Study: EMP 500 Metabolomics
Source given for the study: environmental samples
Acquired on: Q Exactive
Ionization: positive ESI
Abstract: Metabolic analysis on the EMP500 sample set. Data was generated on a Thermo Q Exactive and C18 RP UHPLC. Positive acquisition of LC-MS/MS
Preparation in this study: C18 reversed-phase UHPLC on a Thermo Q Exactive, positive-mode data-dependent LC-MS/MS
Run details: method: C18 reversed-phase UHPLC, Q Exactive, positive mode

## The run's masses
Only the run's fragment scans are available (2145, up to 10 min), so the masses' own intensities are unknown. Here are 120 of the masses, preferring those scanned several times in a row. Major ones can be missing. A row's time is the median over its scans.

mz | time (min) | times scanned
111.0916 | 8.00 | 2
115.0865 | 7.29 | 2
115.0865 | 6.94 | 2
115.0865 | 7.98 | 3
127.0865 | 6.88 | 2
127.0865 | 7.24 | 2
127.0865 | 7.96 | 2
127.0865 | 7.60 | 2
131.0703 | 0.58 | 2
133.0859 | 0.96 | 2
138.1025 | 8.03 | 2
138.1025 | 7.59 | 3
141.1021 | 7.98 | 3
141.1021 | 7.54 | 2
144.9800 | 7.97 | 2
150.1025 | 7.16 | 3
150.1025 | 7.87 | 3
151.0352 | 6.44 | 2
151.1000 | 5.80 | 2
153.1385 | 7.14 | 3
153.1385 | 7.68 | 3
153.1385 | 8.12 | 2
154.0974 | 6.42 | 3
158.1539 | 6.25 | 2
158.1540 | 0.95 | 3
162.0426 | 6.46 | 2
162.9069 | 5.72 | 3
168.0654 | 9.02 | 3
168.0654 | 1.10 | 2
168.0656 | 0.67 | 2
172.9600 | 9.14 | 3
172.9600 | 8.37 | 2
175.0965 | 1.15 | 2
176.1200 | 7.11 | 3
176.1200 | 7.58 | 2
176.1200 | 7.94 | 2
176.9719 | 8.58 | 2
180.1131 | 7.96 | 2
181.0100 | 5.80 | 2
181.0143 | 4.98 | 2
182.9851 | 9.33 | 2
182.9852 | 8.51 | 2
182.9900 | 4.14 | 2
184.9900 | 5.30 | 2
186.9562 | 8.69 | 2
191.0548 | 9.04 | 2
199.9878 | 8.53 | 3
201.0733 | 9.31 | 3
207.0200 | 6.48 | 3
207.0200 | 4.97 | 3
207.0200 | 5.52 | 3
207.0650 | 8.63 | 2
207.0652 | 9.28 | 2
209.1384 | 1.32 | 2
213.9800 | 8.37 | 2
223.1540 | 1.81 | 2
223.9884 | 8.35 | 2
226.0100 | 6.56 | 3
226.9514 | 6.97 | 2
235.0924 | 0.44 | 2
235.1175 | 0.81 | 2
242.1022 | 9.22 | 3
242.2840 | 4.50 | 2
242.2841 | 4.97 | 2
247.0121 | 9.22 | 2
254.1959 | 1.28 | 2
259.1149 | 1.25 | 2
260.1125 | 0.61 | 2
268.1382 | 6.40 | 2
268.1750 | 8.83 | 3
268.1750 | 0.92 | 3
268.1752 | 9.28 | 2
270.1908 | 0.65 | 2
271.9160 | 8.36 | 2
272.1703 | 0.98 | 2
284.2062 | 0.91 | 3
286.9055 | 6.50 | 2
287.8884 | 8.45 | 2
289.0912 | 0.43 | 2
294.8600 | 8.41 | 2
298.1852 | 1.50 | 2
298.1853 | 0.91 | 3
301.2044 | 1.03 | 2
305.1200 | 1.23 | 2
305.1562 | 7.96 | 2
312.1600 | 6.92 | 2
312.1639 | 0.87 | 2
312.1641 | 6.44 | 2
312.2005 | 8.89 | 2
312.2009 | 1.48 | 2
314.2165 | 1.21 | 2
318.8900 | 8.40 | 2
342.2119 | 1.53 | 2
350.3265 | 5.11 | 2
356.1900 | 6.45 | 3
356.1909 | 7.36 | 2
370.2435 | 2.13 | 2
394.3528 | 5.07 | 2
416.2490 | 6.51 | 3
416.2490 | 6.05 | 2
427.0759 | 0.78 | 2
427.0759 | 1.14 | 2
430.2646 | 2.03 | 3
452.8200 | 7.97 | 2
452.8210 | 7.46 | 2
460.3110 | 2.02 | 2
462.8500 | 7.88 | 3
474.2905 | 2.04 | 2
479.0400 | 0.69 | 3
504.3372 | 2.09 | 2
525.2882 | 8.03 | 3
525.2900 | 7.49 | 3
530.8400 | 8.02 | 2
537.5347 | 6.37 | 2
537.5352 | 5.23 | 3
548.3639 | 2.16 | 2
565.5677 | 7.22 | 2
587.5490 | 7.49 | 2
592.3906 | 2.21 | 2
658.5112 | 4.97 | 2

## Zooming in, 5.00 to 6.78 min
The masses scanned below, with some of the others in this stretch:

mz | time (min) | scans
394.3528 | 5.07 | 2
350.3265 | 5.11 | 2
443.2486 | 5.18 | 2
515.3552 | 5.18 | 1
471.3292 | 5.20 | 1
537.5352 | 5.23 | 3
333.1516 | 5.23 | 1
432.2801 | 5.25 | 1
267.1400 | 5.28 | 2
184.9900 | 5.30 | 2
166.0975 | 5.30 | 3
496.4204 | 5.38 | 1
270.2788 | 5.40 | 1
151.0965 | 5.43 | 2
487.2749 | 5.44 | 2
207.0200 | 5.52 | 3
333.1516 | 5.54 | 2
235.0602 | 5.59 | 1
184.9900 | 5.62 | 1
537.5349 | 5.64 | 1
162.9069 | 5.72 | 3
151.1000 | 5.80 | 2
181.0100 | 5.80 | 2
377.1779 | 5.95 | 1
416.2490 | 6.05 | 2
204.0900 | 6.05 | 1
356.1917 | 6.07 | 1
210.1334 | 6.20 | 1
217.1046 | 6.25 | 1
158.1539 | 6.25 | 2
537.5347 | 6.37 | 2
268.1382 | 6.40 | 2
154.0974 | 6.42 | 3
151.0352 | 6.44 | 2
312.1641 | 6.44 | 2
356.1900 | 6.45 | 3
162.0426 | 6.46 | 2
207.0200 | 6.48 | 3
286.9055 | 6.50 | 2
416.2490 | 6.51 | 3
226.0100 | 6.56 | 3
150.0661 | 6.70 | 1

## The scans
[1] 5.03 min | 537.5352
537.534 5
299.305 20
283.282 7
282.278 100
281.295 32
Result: [M+H]+ of C34H68N2O2; a weak lead is N-[2-(hexadecanoylamino)ethyl]hexadecanamide, CCCCCCCCCCCCCCCC(=O)NCCNC(=O)CCCCCCCCCCCCCCC or something close to it. Confidence 0.68.
Peak formulas, by exact mass: m/z 537.534 C34H69N2O2+ (precursor); m/z 299.305 C18H39N2O+; m/z 282.278 C18H36NO+; m/z 281.295 C18H37N2+

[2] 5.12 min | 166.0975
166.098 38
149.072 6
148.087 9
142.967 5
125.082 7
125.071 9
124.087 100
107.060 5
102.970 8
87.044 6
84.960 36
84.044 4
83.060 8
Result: Ion C8H12N3O+, likely [M+H]+ of C8H11N3O; structure open. Confidence 0.87.
Peak formulas, by exact mass: m/z 166.098 C8H12N3O+ (precursor); m/z 149.072 C8H9N2O+ loss of NH3; m/z 148.087 C8H10N3+ loss of H2O; m/z 125.071 C6H9N2O+ loss of C2H3N; m/z 124.087 C6H10N3+ loss of C2H2O; m/z 107.060 C6H7N2+ loss of C2H5NO; m/z 83.060 C4H7N2+ loss of C4H5NO
Chance of each structure for C8H11N3O [M+H]+: 8% N-(2,4-diaminophenyl)acetamide, CC(=O)Nc1ccc(N)cc1N; 5% CC(=O)Nc1cnc(C)nc1C (in silico); 3% N-(2,5-dimethylpyrimidin-4-yl)acetamide, CC(=O)Nc1nc(C)ncc1C (in silico); 84% none of these

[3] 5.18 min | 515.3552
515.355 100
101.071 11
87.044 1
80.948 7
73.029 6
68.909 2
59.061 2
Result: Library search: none. No formula scored well. Low-mass fragments fit 101.071 C4H9N2O+, 87.044 C4H7O2+, 73.029 C3H5O2+, 59.061 C2H7N2+.

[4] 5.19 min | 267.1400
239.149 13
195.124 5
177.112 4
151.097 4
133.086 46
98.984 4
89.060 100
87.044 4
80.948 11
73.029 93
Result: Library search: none. No formula scored well. Low-mass fragments fit 89.060 C4H9O2+, 73.029 C3H5O2+.

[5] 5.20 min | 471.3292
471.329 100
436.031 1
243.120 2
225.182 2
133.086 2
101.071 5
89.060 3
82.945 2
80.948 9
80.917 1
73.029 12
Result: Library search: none. No formula scored well. Low-mass fragments fit 101.071 C4H9N2O+, 89.060 C4H9O2+, 73.029 C3H5O2+.

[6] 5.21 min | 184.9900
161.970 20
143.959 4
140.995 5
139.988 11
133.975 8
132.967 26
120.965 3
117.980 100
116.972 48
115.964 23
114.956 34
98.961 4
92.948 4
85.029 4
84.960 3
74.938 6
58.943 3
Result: Reads as inorganic or metal-containing ion. Confidence 0.80.

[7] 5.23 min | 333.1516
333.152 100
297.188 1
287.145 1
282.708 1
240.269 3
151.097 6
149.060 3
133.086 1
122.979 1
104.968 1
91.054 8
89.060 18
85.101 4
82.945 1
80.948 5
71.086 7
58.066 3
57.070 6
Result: Ion C13H26NaO8+, likely [M+Na]+ of C13H26O8; structure open. This ion alone may not settle the call. Confidence 0.71.
Peak formulas, by exact mass: m/z 333.152 C13H26NaO8+ (precursor); m/z 151.097 C6H15O4+ loss of C7H11NaO4; m/z 149.060 C9H9O2+; m/z 91.054 C7H7+; m/z 89.060 C4H9O2+; m/z 85.101 C6H13+; m/z 71.086 C5H11+; m/z 57.070 C4H9+

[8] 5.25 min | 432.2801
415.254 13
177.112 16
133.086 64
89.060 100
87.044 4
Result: [M+NH4]+ of C18H38O10, probably Nonaethylene glycol, OCCOCCOCCOCCOCCOCCOCCOCCOCCO. Confidence 0.88. Class: Organooxygen compounds.
Peak formulas, by exact mass: m/z 415.254 C18H39O10+ loss of NH3; m/z 177.112 C8H17O4+; m/z 89.060 C4H9O2+; m/z 87.044 C4H7O2+
Chance of each structure for C18H38O10 [M+NH4]+: 88% Nonaethylene glycol, OCCOCCOCCOCCOCCOCCOCCOCCOCCO; 12% none of these

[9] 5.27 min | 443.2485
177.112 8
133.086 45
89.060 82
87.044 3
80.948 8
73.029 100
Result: Ion C19H39O11+, likely [M+H]+ of C19H38O11; structure open. Confidence 0.76.
Peak formulas, by exact mass: m/z 177.112 C8H17O4+; m/z 89.060 C4H9O2+; m/z 73.029 C3H5O2+
Chance of each structure for C19H38O11 [M+H]+: 17% O=COCCOCCOCCOCCOCCOCCOCCOCCOCCO (in silico); 5% O=C(O)CCOCCOCCOCCOCCOCCOCCOCCOCCO; 78% none of these

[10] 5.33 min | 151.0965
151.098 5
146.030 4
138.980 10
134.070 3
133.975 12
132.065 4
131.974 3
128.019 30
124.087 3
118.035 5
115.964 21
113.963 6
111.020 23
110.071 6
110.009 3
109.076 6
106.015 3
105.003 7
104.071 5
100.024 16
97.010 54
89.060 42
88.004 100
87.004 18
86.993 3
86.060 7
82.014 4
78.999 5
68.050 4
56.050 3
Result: The ion is C6H15O4+. Much of the strong signal is not assigned to this ion.

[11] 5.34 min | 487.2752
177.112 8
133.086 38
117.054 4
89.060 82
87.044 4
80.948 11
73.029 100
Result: Tentative composition C21H43O12+. Confidence 0.54.
Peak formulas, by exact mass: m/z 177.112 C8H17O4+; m/z 89.060 C4H9O2+; m/z 87.044 C4H7O2+; m/z 73.029 C3H5O2+
Chance of each structure for C21H42O12 [M+H]+: 14% O=COCCOCCOCCOCCOCCOCCOCCOCCOCCOCCO (in silico); 86% none of these

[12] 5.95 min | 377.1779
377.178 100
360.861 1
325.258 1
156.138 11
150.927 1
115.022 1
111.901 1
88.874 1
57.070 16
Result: Ion C15H30NaO9+, likely [M+Na]+ of C15H30O9; structure open. This ion alone may not settle the call. Confidence 0.92.
Peak formulas, by exact mass: m/z 377.178 C15H30NaO9+ (precursor); m/z 57.070 C4H9+

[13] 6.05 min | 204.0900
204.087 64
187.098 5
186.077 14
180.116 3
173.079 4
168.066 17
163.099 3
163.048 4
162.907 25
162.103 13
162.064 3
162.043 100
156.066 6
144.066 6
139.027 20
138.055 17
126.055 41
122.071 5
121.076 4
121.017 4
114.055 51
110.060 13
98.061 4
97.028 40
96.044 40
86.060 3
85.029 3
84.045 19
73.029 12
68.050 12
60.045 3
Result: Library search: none. No formula scored well. Mass differences fit C3H6 to 162.043. Low-mass fragments fit 138.055 C7H8NO2+, 110.060 C6H8NO+, 96.044 C5H6NO+, 84.045 C4H6NO+, 68.050 C4H6N+.

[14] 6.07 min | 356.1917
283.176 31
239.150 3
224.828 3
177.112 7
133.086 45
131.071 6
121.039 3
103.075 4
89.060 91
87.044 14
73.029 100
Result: Ion C14H30NO9+, likely [M+NH4]+ of C14H26O9; structure open. Confidence 0.72.
Peak formulas, by exact mass: m/z 283.176 C12H27O7+ loss of C2H3NO2; m/z 177.112 C8H17O4+ loss of C6H13NO5; m/z 131.071 C6H11O3+; m/z 89.060 C4H9O2+; m/z 87.044 C4H7O2+; m/z 73.029 C3H5O2+
Chance of each structure for C14H26O9 [M+NH4]+: 34% O=C(O)CCOCCOCCOCCOCCOCCC(=O)O; 6% O=COCCOCCOCCOCCOCCOCCOC=O (in silico); 60% none of these

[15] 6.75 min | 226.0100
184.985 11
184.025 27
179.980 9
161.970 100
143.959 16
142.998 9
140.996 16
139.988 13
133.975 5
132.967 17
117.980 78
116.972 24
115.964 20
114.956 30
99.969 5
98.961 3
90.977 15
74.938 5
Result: Reads as inorganic or metal-containing ion. Confidence 0.80.

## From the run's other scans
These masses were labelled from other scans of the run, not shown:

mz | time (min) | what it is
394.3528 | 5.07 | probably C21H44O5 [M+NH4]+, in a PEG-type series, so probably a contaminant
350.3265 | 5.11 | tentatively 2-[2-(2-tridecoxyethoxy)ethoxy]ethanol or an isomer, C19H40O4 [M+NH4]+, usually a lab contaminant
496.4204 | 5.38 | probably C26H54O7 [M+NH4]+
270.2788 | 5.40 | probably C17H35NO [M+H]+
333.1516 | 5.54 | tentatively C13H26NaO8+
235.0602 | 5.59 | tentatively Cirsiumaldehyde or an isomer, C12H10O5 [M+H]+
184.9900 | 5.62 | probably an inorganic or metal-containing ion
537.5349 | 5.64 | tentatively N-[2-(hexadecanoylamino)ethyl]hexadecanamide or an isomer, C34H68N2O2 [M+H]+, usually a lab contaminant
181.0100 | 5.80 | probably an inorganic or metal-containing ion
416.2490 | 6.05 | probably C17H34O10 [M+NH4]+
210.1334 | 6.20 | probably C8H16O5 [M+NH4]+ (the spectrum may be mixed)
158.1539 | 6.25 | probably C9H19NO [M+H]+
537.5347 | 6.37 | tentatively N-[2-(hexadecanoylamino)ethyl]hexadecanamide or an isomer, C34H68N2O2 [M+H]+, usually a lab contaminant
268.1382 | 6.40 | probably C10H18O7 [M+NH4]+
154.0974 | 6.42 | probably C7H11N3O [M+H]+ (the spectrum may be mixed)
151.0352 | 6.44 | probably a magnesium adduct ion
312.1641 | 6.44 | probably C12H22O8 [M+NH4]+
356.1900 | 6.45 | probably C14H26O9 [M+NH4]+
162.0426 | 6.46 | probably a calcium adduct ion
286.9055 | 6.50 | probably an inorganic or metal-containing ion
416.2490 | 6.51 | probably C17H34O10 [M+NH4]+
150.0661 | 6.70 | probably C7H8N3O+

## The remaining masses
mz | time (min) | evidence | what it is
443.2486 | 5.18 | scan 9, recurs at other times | probably C19H38O11 [M+H]+ (perhaps background, or a peak's tail)
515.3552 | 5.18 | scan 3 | not assigned
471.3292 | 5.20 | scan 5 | not assigned
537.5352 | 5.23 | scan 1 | tentatively N-[2-(hexadecanoylamino)ethyl]hexadecanamide or an isomer, C34H68N2O2 [M+H]+, usually a lab contaminant
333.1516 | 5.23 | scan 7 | probably C13H26O8 [M+Na]+
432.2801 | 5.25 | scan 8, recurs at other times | likely Nonaethylene glycol, C18H38O10 [M+NH4]+, usually a lab contaminant (perhaps background, or a peak's tail)
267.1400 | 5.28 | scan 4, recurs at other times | not assigned (perhaps background, or a peak's tail)
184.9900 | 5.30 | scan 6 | probably an inorganic or metal-containing ion
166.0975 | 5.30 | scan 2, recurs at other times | probably C8H11N3O [M+H]+ (perhaps background, or a peak's tail)
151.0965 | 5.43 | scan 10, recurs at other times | probably C6H15O4+ (the spectrum may be mixed) (perhaps background, or a peak's tail)
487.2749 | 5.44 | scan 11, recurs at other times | tentatively C21H43O12+ (perhaps background, or a peak's tail)
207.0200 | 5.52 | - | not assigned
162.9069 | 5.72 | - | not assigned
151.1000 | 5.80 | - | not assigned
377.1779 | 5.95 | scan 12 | probably C15H30O9 [M+Na]+
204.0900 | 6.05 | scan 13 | not assigned
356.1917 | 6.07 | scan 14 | probably C14H26O9 [M+NH4]+
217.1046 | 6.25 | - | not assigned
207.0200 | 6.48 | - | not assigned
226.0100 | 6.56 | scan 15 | probably an inorganic or metal-containing ion